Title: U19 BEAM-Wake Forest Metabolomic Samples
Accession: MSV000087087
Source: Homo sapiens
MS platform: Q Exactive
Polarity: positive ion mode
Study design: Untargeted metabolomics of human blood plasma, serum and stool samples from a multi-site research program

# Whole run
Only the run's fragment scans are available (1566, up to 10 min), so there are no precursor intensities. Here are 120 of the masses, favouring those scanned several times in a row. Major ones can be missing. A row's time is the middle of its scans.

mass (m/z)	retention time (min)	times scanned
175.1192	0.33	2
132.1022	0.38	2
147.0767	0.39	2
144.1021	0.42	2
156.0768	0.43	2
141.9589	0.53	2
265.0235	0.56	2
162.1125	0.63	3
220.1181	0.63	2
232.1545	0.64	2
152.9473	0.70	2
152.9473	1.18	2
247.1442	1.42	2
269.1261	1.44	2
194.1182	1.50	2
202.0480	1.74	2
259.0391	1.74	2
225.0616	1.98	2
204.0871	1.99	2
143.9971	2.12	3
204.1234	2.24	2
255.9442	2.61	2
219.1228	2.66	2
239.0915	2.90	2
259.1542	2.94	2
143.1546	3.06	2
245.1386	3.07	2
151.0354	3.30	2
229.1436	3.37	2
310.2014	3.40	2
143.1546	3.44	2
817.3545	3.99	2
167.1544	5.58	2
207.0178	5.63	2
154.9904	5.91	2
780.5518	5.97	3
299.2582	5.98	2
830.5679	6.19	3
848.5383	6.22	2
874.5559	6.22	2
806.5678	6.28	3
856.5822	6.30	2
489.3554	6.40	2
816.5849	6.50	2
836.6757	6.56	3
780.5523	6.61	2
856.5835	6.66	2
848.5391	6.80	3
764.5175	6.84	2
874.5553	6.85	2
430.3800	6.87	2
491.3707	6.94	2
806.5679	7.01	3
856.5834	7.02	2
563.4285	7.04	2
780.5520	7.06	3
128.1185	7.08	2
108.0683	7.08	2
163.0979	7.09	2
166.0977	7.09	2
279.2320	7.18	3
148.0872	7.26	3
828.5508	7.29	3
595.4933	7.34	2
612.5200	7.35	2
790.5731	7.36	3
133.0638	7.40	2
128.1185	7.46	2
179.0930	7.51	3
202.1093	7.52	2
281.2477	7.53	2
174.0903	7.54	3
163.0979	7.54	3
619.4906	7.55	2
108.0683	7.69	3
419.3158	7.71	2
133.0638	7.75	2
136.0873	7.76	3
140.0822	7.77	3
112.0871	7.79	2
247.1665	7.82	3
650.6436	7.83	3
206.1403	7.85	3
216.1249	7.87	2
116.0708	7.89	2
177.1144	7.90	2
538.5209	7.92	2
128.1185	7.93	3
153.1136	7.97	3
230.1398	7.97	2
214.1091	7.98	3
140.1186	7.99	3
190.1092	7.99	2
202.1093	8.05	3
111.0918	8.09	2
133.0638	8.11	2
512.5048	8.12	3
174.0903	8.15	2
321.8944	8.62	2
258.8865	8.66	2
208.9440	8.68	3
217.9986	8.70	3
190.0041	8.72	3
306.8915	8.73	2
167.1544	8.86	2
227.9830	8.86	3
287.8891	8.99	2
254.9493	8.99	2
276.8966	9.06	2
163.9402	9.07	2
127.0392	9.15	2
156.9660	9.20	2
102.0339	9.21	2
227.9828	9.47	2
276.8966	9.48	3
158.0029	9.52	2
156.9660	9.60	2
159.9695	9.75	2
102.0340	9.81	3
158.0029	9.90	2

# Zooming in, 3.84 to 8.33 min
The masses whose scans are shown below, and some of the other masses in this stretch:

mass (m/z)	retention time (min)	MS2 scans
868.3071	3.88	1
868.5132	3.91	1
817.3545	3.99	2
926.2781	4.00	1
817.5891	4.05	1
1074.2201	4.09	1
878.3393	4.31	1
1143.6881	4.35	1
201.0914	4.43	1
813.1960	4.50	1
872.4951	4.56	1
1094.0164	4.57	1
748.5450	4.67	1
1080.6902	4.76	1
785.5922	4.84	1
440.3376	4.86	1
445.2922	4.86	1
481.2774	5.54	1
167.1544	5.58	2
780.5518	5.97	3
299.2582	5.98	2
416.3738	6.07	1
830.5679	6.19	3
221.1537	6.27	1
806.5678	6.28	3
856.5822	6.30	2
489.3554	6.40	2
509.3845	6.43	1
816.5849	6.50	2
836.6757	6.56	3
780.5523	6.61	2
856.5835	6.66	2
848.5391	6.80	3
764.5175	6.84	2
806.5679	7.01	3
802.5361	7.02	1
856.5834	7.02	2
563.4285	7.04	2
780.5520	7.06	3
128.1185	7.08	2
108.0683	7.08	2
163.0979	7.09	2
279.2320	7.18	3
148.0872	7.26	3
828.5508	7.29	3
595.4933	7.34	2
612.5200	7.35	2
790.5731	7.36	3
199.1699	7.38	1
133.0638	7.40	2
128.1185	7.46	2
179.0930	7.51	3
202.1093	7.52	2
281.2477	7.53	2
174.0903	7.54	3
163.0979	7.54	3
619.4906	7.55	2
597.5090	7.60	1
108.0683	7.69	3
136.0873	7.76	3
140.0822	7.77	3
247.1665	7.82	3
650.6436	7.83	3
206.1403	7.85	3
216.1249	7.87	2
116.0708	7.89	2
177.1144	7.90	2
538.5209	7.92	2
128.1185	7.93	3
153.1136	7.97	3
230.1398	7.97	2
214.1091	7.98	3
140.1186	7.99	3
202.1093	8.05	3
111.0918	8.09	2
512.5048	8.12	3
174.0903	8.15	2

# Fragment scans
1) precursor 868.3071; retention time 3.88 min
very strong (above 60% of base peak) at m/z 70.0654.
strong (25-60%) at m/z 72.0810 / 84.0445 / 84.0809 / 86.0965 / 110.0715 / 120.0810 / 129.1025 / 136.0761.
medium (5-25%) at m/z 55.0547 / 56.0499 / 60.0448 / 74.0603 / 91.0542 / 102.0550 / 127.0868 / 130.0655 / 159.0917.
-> Small ions: 159.0917 C10H11N2+, 136.0761 C8H10NO+, 130.0655 C9H8N+, 129.1025 C6H13N2O+, 127.0868 C6H11N2O+, 120.0810 C8H10N+, 110.0715 C5H8N3+, 102.0550 C4H8NO2+, 91.0542 C7H7+, 86.0965 C5H12N+, 84.0809 C5H10N+, 84.0445 C4H6NO+, 74.0603 C3H8NO+, 72.0810 C4H10N+, 70.0654 C4H8N+, 60.0448 C2H6NO+, 56.0499 C3H6N+, 55.0547 C4H7+.

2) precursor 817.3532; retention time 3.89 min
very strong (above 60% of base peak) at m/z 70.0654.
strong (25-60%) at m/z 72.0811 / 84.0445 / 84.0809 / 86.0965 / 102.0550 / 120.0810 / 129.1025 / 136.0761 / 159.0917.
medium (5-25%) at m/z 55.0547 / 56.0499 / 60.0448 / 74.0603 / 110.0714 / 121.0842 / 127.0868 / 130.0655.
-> Small ions: 159.0917 C10H11N2+, 136.0761 C8H10NO+, 130.0655 C9H8N+, 129.1025 C6H13N2O+, 127.0868 C6H11N2O+, 120.0810 C8H10N+, 110.0714 C5H8N3+, 102.0550 C4H8NO2+, 86.0965 C5H12N+, 84.0809 C5H10N+, 84.0445 C4H6NO+, 74.0603 C3H8NO+, 72.0811 C4H10N+, 70.0654 C4H8N+, 60.0448 C2H6NO+, 56.0499 C3H6N+, 55.0547 C4H7+.

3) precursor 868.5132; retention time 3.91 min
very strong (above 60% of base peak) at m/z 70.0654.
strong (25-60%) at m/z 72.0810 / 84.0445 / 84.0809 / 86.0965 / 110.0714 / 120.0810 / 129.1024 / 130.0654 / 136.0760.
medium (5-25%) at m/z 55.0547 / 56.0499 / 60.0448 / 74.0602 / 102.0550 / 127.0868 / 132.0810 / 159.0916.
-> Small ions: 159.0916 C10H11N2+, 136.0760 C8H10NO+, 132.0810 C9H10N+, 130.0654 C9H8N+, 129.1024 C6H13N2O+, 127.0868 C6H11N2O+, 120.0810 C8H10N+, 110.0714 C5H8N3+, 102.0550 C4H8NO2+, 86.0965 C5H12N+, 84.0809 C5H10N+, 84.0445 C4H6NO+, 74.0602 C3H8NO+, 72.0810 C4H10N+, 70.0654 C4H8N+, 60.0448 C2H6NO+, 56.0499 C3H6N+, 55.0547 C4H7+.

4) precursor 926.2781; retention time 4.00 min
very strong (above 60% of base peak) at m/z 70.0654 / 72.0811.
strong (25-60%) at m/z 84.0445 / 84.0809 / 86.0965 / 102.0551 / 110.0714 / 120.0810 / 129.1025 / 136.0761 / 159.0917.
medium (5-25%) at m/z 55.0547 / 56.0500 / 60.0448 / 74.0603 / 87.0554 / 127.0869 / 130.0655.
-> Small ions: 159.0917 C10H11N2+, 136.0761 C8H10NO+, 130.0655 C9H8N+, 129.1025 C6H13N2O+, 127.0869 C6H11N2O+, 120.0810 C8H10N+, 110.0714 C5H8N3+, 102.0551 C4H8NO2+, 87.0554 C3H7N2O+, 86.0965 C5H12N+, 84.0809 C5H10N+, 84.0445 C4H6NO+, 74.0603 C3H8NO+, 72.0811 C4H10N+, 70.0654 C4H8N+, 60.0448 C2H6NO+, 56.0500 C3H6N+, 55.0547 C4H7+.

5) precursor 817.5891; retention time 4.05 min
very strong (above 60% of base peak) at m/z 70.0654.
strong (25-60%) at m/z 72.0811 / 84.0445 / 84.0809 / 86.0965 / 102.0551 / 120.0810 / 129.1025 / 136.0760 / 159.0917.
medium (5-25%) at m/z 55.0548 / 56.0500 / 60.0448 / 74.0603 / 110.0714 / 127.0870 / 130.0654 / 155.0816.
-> Small ions: 159.0917 C10H11N2+, 155.0816 C7H11N2O2+, 136.0760 C8H10NO+, 130.0654 C9H8N+, 129.1025 C6H13N2O+, 127.0870 C6H11N2O+, 120.0810 C8H10N+, 110.0714 C5H8N3+, 102.0551 C4H8NO2+, 86.0965 C5H12N+, 84.0809 C5H10N+, 84.0445 C4H6NO+, 74.0603 C3H8NO+, 72.0811 C4H10N+, 70.0654 C4H8N+, 60.0448 C2H6NO+, 56.0500 C3H6N+, 55.0548 C4H7+.

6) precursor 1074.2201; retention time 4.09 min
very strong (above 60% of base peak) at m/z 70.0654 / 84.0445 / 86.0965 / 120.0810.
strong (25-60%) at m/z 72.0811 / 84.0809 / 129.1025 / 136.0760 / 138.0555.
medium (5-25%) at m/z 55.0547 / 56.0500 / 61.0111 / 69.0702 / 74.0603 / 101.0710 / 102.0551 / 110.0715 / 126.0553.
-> Small ions: 138.0555 C7H8NO2+, 136.0760 C8H10NO+, 129.1025 C6H13N2O+, 126.0553 C6H8NO2+, 120.0810 C8H10N+, 110.0715 C5H8N3+, 102.0551 C4H8NO2+, 101.0710 C4H9N2O+, 86.0965 C5H12N+, 84.0809 C5H10N+, 84.0445 C4H6NO+, 74.0603 C3H8NO+, 72.0811 C4H10N+, 70.0654 C4H8N+, 69.0702 C5H9+, 56.0500 C3H6N+, 55.0547 C4H7+.

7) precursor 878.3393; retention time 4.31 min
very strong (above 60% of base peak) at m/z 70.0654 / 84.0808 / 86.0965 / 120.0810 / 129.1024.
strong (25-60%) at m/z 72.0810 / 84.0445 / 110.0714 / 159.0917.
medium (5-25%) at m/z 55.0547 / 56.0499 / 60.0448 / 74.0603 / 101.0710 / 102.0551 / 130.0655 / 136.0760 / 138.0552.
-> Small ions: 159.0917 C10H11N2+, 138.0552 C7H8NO2+, 136.0760 C8H10NO+, 130.0655 C9H8N+, 129.1024 C6H13N2O+, 120.0810 C8H10N+, 110.0714 C5H8N3+, 102.0551 C4H8NO2+, 101.0710 C4H9N2O+, 86.0965 C5H12N+, 84.0808 C5H10N+, 84.0445 C4H6NO+, 74.0603 C3H8NO+, 72.0810 C4H10N+, 70.0654 C4H8N+, 60.0448 C2H6NO+, 56.0499 C3H6N+, 55.0547 C4H7+.

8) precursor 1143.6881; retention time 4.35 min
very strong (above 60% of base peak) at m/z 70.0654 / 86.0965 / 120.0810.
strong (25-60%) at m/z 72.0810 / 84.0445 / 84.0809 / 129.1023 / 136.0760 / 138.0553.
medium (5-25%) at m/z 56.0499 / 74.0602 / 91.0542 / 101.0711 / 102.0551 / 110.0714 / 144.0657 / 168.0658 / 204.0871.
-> Small ions: 168.0658 C8H10NO3+, 144.0657 C6H10NO3+, 138.0553 C7H8NO2+, 136.0760 C8H10NO+, 129.1023 C6H13N2O+, 120.0810 C8H10N+, 110.0714 C5H8N3+, 102.0551 C4H8NO2+, 101.0711 C4H9N2O+, 91.0542 C7H7+, 86.0965 C5H12N+, 84.0809 C5H10N+, 84.0445 C4H6NO+, 74.0602 C3H8NO+, 72.0810 C4H10N+, 70.0654 C4H8N+, 56.0499 C3H6N+.

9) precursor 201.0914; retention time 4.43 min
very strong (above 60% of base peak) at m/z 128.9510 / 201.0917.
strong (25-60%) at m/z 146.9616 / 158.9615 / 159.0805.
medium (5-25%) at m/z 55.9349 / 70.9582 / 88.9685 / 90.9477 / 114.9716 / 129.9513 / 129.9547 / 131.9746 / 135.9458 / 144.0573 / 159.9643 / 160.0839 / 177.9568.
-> Neutral losses: C2H2O to 159.0805.

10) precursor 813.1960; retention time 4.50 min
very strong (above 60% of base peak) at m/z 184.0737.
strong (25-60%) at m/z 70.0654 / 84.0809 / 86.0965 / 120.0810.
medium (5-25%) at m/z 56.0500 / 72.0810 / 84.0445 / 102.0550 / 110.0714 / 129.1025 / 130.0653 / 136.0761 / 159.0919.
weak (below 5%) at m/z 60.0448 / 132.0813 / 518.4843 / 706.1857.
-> Small ions: 159.0919 C10H11N2+, 136.0761 C8H10NO+, 130.0653 C9H8N+, 129.1025 C6H13N2O+, 120.0810 C8H10N+, 110.0714 C5H8N3+, 102.0550 C4H8NO2+, 86.0965 C5H12N+, 84.0809 C5H10N+, 84.0445 C4H6NO+, 72.0810 C4H10N+, 70.0654 C4H8N+, 56.0500 C3H6N+.

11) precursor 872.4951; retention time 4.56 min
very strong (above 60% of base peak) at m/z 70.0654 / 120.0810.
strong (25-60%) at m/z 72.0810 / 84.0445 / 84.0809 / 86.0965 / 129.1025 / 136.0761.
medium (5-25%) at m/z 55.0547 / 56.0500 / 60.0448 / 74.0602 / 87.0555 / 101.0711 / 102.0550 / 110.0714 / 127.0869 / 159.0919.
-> Small ions: 159.0919 C10H11N2+, 136.0761 C8H10NO+, 129.1025 C6H13N2O+, 127.0869 C6H11N2O+, 120.0810 C8H10N+, 110.0714 C5H8N3+, 102.0550 C4H8NO2+, 101.0711 C4H9N2O+, 87.0555 C3H7N2O+, 86.0965 C5H12N+, 84.0809 C5H10N+, 84.0445 C4H6NO+, 74.0602 C3H8NO+, 72.0810 C4H10N+, 70.0654 C4H8N+, 60.0448 C2H6NO+, 56.0500 C3H6N+, 55.0547 C4H7+.

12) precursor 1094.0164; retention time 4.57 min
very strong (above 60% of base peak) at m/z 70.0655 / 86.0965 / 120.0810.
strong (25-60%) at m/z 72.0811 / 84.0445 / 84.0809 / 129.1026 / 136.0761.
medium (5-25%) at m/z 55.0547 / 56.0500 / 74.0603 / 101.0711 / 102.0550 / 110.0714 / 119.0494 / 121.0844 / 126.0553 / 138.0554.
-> Small ions: 138.0554 C7H8NO2+, 136.0761 C8H10NO+, 129.1026 C6H13N2O+, 126.0553 C6H8NO2+, 120.0810 C8H10N+, 110.0714 C5H8N3+, 102.0550 C4H8NO2+, 101.0711 C4H9N2O+, 86.0965 C5H12N+, 84.0809 C5H10N+, 84.0445 C4H6NO+, 74.0603 C3H8NO+, 72.0811 C4H10N+, 70.0655 C4H8N+, 56.0500 C3H6N+, 55.0547 C4H7+.

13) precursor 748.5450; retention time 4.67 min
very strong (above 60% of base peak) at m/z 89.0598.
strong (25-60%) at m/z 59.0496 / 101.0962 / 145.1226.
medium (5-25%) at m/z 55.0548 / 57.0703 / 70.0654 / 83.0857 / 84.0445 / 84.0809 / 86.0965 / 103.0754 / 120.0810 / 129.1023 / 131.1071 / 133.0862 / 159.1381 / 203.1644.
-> Ion C36H78NO14+, likely [M+NH4]+ of C36H74O14; structure open. This scan alone may not settle the call.
Peak assignments:
- m/z 203.1644 C11H23O3+
- m/z 159.1381 C9H19O2+
- m/z 145.1226 C8H17O2+
- m/z 133.0862 C6H13O3+
- m/z 131.1071 C7H15O2+
- m/z 103.0754 C5H11O2+
- m/z 101.0962 C6H13O+
- m/z 89.0598 C4H9O2+
- m/z 83.0857 C6H11+
- m/z 59.0496 C3H7O+
- m/z 57.0703 C4H9+
- m/z 55.0548 C4H7+

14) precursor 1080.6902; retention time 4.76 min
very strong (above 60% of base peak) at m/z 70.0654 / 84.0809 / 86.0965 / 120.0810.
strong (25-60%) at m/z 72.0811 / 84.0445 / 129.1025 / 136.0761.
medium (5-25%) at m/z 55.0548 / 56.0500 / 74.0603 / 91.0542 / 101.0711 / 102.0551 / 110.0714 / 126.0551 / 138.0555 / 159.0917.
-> Small ions: 159.0917 C10H11N2+, 138.0555 C7H8NO2+, 136.0761 C8H10NO+, 129.1025 C6H13N2O+, 126.0551 C6H8NO2+, 120.0810 C8H10N+, 110.0714 C5H8N3+, 102.0551 C4H8NO2+, 101.0711 C4H9N2O+, 91.0542 C7H7+, 86.0965 C5H12N+, 84.0809 C5H10N+, 84.0445 C4H6NO+, 74.0603 C3H8NO+, 72.0811 C4H10N+, 70.0654 C4H8N+, 56.0500 C3H6N+, 55.0548 C4H7+.

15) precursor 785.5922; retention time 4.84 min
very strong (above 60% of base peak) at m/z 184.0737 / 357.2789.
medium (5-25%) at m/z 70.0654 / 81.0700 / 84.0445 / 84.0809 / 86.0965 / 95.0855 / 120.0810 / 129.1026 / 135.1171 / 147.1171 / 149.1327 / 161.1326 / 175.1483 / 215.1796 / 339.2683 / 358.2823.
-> Small ions: 161.1326 C12H17+, 149.1327 C11H17+, 147.1171 C11H15+, 135.1171 C10H15+, 129.1026 C6H13N2O+, 120.0810 C8H10N+, 95.0855 C7H11+, 86.0965 C5H12N+, 84.0809 C5H10N+, 84.0445 C4H6NO+, 81.0700 C6H9+, 70.0654 C4H8N+.

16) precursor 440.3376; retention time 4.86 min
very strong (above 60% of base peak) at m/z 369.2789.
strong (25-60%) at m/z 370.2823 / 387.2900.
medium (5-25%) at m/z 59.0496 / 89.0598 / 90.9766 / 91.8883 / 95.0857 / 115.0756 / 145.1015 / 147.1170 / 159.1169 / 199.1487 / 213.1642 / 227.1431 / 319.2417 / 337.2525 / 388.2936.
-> Likely Cholic Acid, Methyl Ester, COC(=O)CCC(C)C1CCC2C3C(O)CC4CC(O)CCC4(C)C3CC(O)C12C or a close isomer (C25H42O5, [M+NH4]+). Likely class: Steroids and steroid derivatives.
Peak assignments:
- m/z 387.2900 C25H39O3+ (2 H2O + NH3 lost)
- m/z 369.2789 C25H37O2+
- m/z 337.2525 C24H33O+
- m/z 227.1431 C16H19O+
- m/z 213.1642 C16H21+
- m/z 199.1487 C15H19+
- m/z 159.1169 C12H15+
- m/z 147.1170 C11H15+
- m/z 145.1015 C11H13+
- m/z 115.0756 C6H11O2+
- m/z 95.0857 C7H11+
- m/z 59.0496 C3H7O+
Possible structures for C25H42O5 [M+NH4]+ (probability):
- Cholic Acid, Methyl Ester, COC(=O)CCC(C)C1CCC2C3C(O)CC4CC(O)CCC4(C)C3CC(O)C12C 0.26
- CC(CC(C)C1CCC2C3C(O)CC4CC(O)CCC4(C)C3CC(O)C12C)C(=O)O 0.06
- COC(=O)CCC(C)C1CC(O)C2C3C(O)CC4CC(O)CCC4(C)C3CCC12C 0.03
- other 0.65

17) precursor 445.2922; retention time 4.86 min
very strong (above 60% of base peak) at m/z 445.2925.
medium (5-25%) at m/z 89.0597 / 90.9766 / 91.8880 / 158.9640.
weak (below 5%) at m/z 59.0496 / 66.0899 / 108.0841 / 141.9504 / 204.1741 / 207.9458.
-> Appears at about the same time as scan 16, and the two masses fit one molecule, C25H42O5, as [M+NH4]+ there and [M+Na]+ here. The ion is then C25H42NaO5+.

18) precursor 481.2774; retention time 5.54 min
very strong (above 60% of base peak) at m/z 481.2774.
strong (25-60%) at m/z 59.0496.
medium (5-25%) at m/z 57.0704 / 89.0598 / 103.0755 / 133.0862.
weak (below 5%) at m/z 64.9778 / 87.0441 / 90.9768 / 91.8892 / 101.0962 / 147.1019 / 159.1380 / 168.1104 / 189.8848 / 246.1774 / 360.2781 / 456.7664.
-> Ion C24H42NaO8+, likely [M+Na]+ of C24H42O8; structure open. Another ion of the same compound would help confirm this.
Peak assignments:
- m/z 481.2774 C24H42NaO8+ (precursor)
- m/z 159.1380 C9H19O2+
- m/z 147.1019 C7H15O3+
- m/z 133.0862 C6H13O3+
- m/z 103.0755 C5H11O2+
- m/z 101.0962 C6H13O+
- m/z 89.0598 C4H9O2+
- m/z 87.0441 C4H7O2+
- m/z 59.0496 C3H7O+
- m/z 57.0704 C4H9+

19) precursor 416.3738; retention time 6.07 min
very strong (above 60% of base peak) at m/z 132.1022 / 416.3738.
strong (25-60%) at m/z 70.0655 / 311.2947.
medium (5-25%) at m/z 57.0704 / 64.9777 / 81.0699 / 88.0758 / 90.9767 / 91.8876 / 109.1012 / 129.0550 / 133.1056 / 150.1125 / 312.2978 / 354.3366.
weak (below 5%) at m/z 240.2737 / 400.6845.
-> Ion C24H50NO4+, likely [M+H]+ of C24H49NO4; structure open. Likely class: Fatty Acyls.
Peak assignments:
- m/z 416.3738 C24H50NO4+ (precursor)
- m/z 354.3366 C22H44NO2+ (C2H6O2 lost)
- m/z 311.2947 C20H39O2+ (C4H11NO2 lost)
- m/z 150.1125 C6H16NO3+
- m/z 132.1022 C6H14NO2+
- m/z 129.0550 C6H9O3+
- m/z 109.1012 C8H13+
- m/z 88.0758 C4H10NO+
- m/z 81.0699 C6H9+
- m/z 70.0655 C4H8N+
- m/z 57.0704 C4H9+
Possible structures for C24H49NO4 [M+H]+ (probability):
- CCCCCCCCCCCCCCCCCC(=O)OCCN(CCO)CCO 0.21
- other 0.79

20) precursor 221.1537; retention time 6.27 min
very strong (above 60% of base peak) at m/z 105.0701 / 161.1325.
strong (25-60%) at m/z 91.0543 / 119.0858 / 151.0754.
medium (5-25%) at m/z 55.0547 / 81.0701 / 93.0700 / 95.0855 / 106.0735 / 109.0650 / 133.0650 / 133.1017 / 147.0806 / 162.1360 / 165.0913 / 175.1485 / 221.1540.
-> Level 3: related to the [M+H-H2O]+ ion of Dihydrojasmonic Acid, CCCCCC1C(=O)CCC1CC(=O)O, with +C2H2 (+26.0157 Da). That gives C14H21O2+. Likely change: C2H2 more (two carbons and a double bond). The formula is firmer than the structure.
Peak assignments:
- m/z 221.1540 C14H21O2+ (precursor)
- m/z 175.1485 C13H19+ (CH2O2 lost)
- m/z 165.0913 C10H13O2+ (C4H8 lost)
- m/z 161.1325 C12H17+ (C2H4O2 lost)
- m/z 151.0754 C9H11O2+ (C5H10 lost)
- m/z 147.0806 C10H11O+ (C4H10O lost)
- m/z 133.1017 C10H13+ (C4H8O2 lost)
- m/z 133.0650 C9H9O+ (C5H12O lost)
- m/z 119.0858 C9H11+ (C5H10O2 lost)
- m/z 109.0650 C7H9O+ (C7H12O lost)
- m/z 105.0701 C8H9+ (C6H12O2 lost)
- m/z 95.0855 C7H11+ (C7H10O2 lost)
- m/z 93.0700 C7H9+ (C7H12O2 lost)
- m/z 91.0543 C7H7+ (C7H14O2 lost)
- m/z 81.0701 C6H9+ (C8H12O2 lost)
- m/z 55.0547 C4H7+ (C10H14O2 lost)

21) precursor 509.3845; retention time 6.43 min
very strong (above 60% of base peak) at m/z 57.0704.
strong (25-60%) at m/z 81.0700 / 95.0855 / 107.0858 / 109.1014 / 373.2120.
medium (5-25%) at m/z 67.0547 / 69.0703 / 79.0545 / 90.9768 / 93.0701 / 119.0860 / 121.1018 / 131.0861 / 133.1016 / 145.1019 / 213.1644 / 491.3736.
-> Best formula C30H52O6 as [M+H]+; not identified further.
Peak assignments:
- m/z 491.3736 C30H51O5+ (H2O lost)
- m/z 213.1644 C16H21+
- m/z 145.1019 C11H13+
- m/z 133.1016 C10H13+
- m/z 131.0861 C10H11+
- m/z 121.1018 C9H13+
- m/z 119.0860 C9H11+
- m/z 109.1014 C8H13+
- m/z 107.0858 C8H11+
- m/z 95.0855 C7H11+
- m/z 93.0701 C7H9+
- m/z 81.0700 C6H9+
- m/z 79.0545 C6H7+
- m/z 69.0703 C5H9+
- m/z 67.0547 C5H7+
- m/z 57.0704 C4H9+

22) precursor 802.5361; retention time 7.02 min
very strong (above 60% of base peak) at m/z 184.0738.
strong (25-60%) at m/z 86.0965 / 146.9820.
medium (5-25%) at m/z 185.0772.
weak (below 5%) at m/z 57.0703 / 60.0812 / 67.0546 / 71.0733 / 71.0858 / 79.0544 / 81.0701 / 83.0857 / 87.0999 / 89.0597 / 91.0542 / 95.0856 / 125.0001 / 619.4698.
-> The ion is C44H78NNaO8P+. Likely class: Glycerophospholipids.
Peak assignments:
- m/z 146.9820 C2H5NaO4P+
- m/z 86.0965 C5H12N+

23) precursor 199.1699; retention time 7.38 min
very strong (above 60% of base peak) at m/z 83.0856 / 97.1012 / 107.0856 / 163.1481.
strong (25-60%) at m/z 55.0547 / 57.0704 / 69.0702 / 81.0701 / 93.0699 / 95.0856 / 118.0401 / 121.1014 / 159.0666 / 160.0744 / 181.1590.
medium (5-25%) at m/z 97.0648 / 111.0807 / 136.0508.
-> The ion is C12H23O2+.
Peak assignments:
- m/z 181.1590 C12H21O+ (H2O lost)
- m/z 163.1481 C12H19+ (2 H2O lost)
- m/z 121.1014 C9H13+
- m/z 111.0807 C7H11O+ (C5H12O lost)
- m/z 107.0856 C8H11+
- m/z 97.1012 C7H13+ (C5H10O2 lost)
- m/z 97.0648 C6H9O+ (C6H14O lost)
- m/z 95.0856 C7H11+ (C5H12O2 lost)
- m/z 93.0699 C7H9+
- m/z 83.0856 C6H11+ (C6H12O2 lost)
- m/z 81.0701 C6H9+ (C6H14O2 lost)
- m/z 69.0702 C5H9+ (C7H14O2 lost)
- m/z 57.0704 C4H9+ (C8H14O2 lost)
- m/z 55.0547 C4H7+ (C8H16O2 lost)

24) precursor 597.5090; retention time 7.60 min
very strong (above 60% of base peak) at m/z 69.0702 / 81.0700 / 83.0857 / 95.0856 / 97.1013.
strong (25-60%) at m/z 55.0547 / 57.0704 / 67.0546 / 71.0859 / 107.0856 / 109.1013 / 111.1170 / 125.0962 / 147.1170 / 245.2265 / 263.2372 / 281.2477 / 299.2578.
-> The ion is C36H69O6+.
Peak assignments:
- m/z 299.2578 C18H35O3+
- m/z 281.2477 C18H33O2+
- m/z 263.2372 C18H31O+
- m/z 245.2265 C18H29+
- m/z 147.1170 C11H15+
- m/z 125.0962 C8H13O+
- m/z 111.1170 C8H15+
- m/z 109.1013 C8H13+
- m/z 107.0856 C8H11+
- m/z 97.1013 C7H13+
- m/z 95.0856 C7H11+
- m/z 83.0857 C6H11+
- m/z 81.0700 C6H9+
- m/z 71.0859 C5H11+
- m/z 69.0702 C5H9+
- m/z 67.0546 C5H7+
- m/z 57.0704 C4H9+
- m/z 55.0547 C4H7+

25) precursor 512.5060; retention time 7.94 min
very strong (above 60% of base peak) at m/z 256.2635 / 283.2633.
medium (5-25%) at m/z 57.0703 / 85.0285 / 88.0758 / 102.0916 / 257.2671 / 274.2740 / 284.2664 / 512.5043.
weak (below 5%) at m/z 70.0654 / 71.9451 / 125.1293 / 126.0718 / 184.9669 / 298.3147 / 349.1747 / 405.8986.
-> The ion is C32H66NO3+.
Peak assignments:
- m/z 512.5043 C32H66NO3+ (precursor)
- m/z 283.2633 C18H35O2+
- m/z 274.2740 C16H36NO2+
- m/z 256.2635 C16H34NO+
- m/z 102.0916 C5H12NO+
- m/z 88.0758 C4H10NO+
- m/z 85.0285 C4H5O2+
- m/z 70.0654 C4H8N+
- m/z 57.0703 C4H9+

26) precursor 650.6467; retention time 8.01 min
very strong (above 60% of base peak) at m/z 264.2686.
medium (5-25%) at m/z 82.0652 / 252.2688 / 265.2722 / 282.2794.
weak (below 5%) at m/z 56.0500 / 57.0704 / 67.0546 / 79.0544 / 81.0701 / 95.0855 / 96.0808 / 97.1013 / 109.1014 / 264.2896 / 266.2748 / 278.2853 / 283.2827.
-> ceramide; Cer 18:1;O2/24:0; C42H83NO3; [M+H]+.
Peak assignments:
- m/z 282.2794 C18H36NO+
- m/z 264.2686 C18H34N+
- m/z 252.2688 C17H34N+
- m/z 95.0855 C7H11+
- m/z 82.0652 C5H8N+

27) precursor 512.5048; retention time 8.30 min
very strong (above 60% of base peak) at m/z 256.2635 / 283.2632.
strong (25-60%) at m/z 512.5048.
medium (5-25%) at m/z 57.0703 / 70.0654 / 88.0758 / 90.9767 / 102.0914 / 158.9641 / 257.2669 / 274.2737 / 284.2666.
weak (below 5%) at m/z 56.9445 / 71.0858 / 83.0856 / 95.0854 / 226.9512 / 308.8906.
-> The ion is C32H66NO3+.
Peak assignments:
- m/z 512.5048 C32H66NO3+ (precursor)
- m/z 283.2632 C18H35O2+
- m/z 274.2737 C16H36NO2+
- m/z 256.2635 C16H34NO+
- m/z 102.0914 C5H12NO+
- m/z 88.0758 C4H10NO+
- m/z 71.0858 C5H11+
- m/z 70.0654 C4H8N+
- m/z 57.0703 C4H9+

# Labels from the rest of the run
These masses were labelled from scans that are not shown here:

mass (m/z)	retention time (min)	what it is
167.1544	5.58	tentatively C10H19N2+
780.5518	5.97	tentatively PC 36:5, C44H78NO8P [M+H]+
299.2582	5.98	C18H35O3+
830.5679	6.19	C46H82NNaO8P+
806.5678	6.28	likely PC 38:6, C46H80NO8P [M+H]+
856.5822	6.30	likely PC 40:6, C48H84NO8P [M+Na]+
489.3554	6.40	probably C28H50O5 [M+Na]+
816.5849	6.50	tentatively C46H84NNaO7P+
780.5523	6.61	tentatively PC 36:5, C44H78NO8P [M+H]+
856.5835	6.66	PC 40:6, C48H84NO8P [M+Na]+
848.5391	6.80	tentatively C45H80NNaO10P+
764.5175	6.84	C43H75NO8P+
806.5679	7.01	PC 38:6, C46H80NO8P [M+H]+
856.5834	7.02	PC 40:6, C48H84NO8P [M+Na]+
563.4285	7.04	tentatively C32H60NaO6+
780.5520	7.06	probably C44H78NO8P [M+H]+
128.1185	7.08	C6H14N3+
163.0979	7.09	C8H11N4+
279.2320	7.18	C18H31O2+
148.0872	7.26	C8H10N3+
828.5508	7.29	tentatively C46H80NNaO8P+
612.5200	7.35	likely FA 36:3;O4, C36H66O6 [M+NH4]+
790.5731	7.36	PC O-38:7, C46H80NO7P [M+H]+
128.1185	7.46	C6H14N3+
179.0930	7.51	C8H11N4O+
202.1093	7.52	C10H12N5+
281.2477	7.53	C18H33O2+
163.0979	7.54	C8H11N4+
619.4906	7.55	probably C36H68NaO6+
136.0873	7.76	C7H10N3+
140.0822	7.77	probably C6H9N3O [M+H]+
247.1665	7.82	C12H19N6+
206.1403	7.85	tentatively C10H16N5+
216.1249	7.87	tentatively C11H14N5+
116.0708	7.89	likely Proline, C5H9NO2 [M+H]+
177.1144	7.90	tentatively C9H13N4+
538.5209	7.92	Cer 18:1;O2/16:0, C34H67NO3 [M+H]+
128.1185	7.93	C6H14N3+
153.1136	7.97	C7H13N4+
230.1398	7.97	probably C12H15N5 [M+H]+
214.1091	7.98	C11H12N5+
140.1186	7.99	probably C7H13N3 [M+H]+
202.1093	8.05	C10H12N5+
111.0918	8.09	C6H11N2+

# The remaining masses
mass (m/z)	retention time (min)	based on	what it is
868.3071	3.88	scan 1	unknown
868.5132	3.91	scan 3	unknown
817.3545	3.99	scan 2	unknown
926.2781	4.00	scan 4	unknown
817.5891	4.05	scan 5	unknown
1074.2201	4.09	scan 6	unknown
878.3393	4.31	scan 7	unknown
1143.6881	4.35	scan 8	unknown
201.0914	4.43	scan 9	unknown
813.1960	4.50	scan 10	unknown
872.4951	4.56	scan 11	unknown
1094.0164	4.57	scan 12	unknown
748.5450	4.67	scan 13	probably C36H74O14 [M+NH4]+
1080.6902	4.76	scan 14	unknown
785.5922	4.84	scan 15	unknown
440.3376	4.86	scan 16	likely Cholic Acid, Methyl Ester or an isomer, C25H42O5 [M+NH4]+
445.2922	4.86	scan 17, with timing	probably [M+Na]+ of the molecule that gives 440.3376 (likely Cholic Acid, Methyl Ester or an isomer)
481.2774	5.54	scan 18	probably C24H42O8 [M+Na]+
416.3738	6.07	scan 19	probably C24H49NO4 [M+H]+
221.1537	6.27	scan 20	C14H21O2+
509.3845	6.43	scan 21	probably C30H52O6 [M+H]+
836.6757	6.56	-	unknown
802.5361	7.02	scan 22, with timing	probably [M+Na]+ of the molecule that gives 780.5520 (C44H78NO8P)
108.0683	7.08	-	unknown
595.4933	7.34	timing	probably [M+H]+ of the molecule that gives 612.5200 (likely FA 36:3;O4)
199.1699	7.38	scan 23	C12H23O2+
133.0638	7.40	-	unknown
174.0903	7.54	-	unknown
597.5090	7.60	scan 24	C36H69O6+
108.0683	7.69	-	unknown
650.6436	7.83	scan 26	Cer 18:1;O2/24:0, C42H83NO3 [M+H]+
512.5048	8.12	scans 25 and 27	C32H66NO3+
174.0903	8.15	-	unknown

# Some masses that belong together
- At 4.86 min, 2 masses probably come from one molecule, likely Cholic Acid, Methyl Ester or an isomer (C25H42O5): 440.3376 [M+NH4]+ and 445.2922 [M+Na]+.
- At 7.06 min, 2 masses probably come from one molecule, C44H78NO8P: 780.5520 [M+H]+ and 802.5361 [M+Na]+.
- At 7.35 min, 2 masses probably come from one molecule, likely FA 36:3;O4 (C36H66O6): 612.5200 [M+NH4]+ and 595.4933 [M+H]+.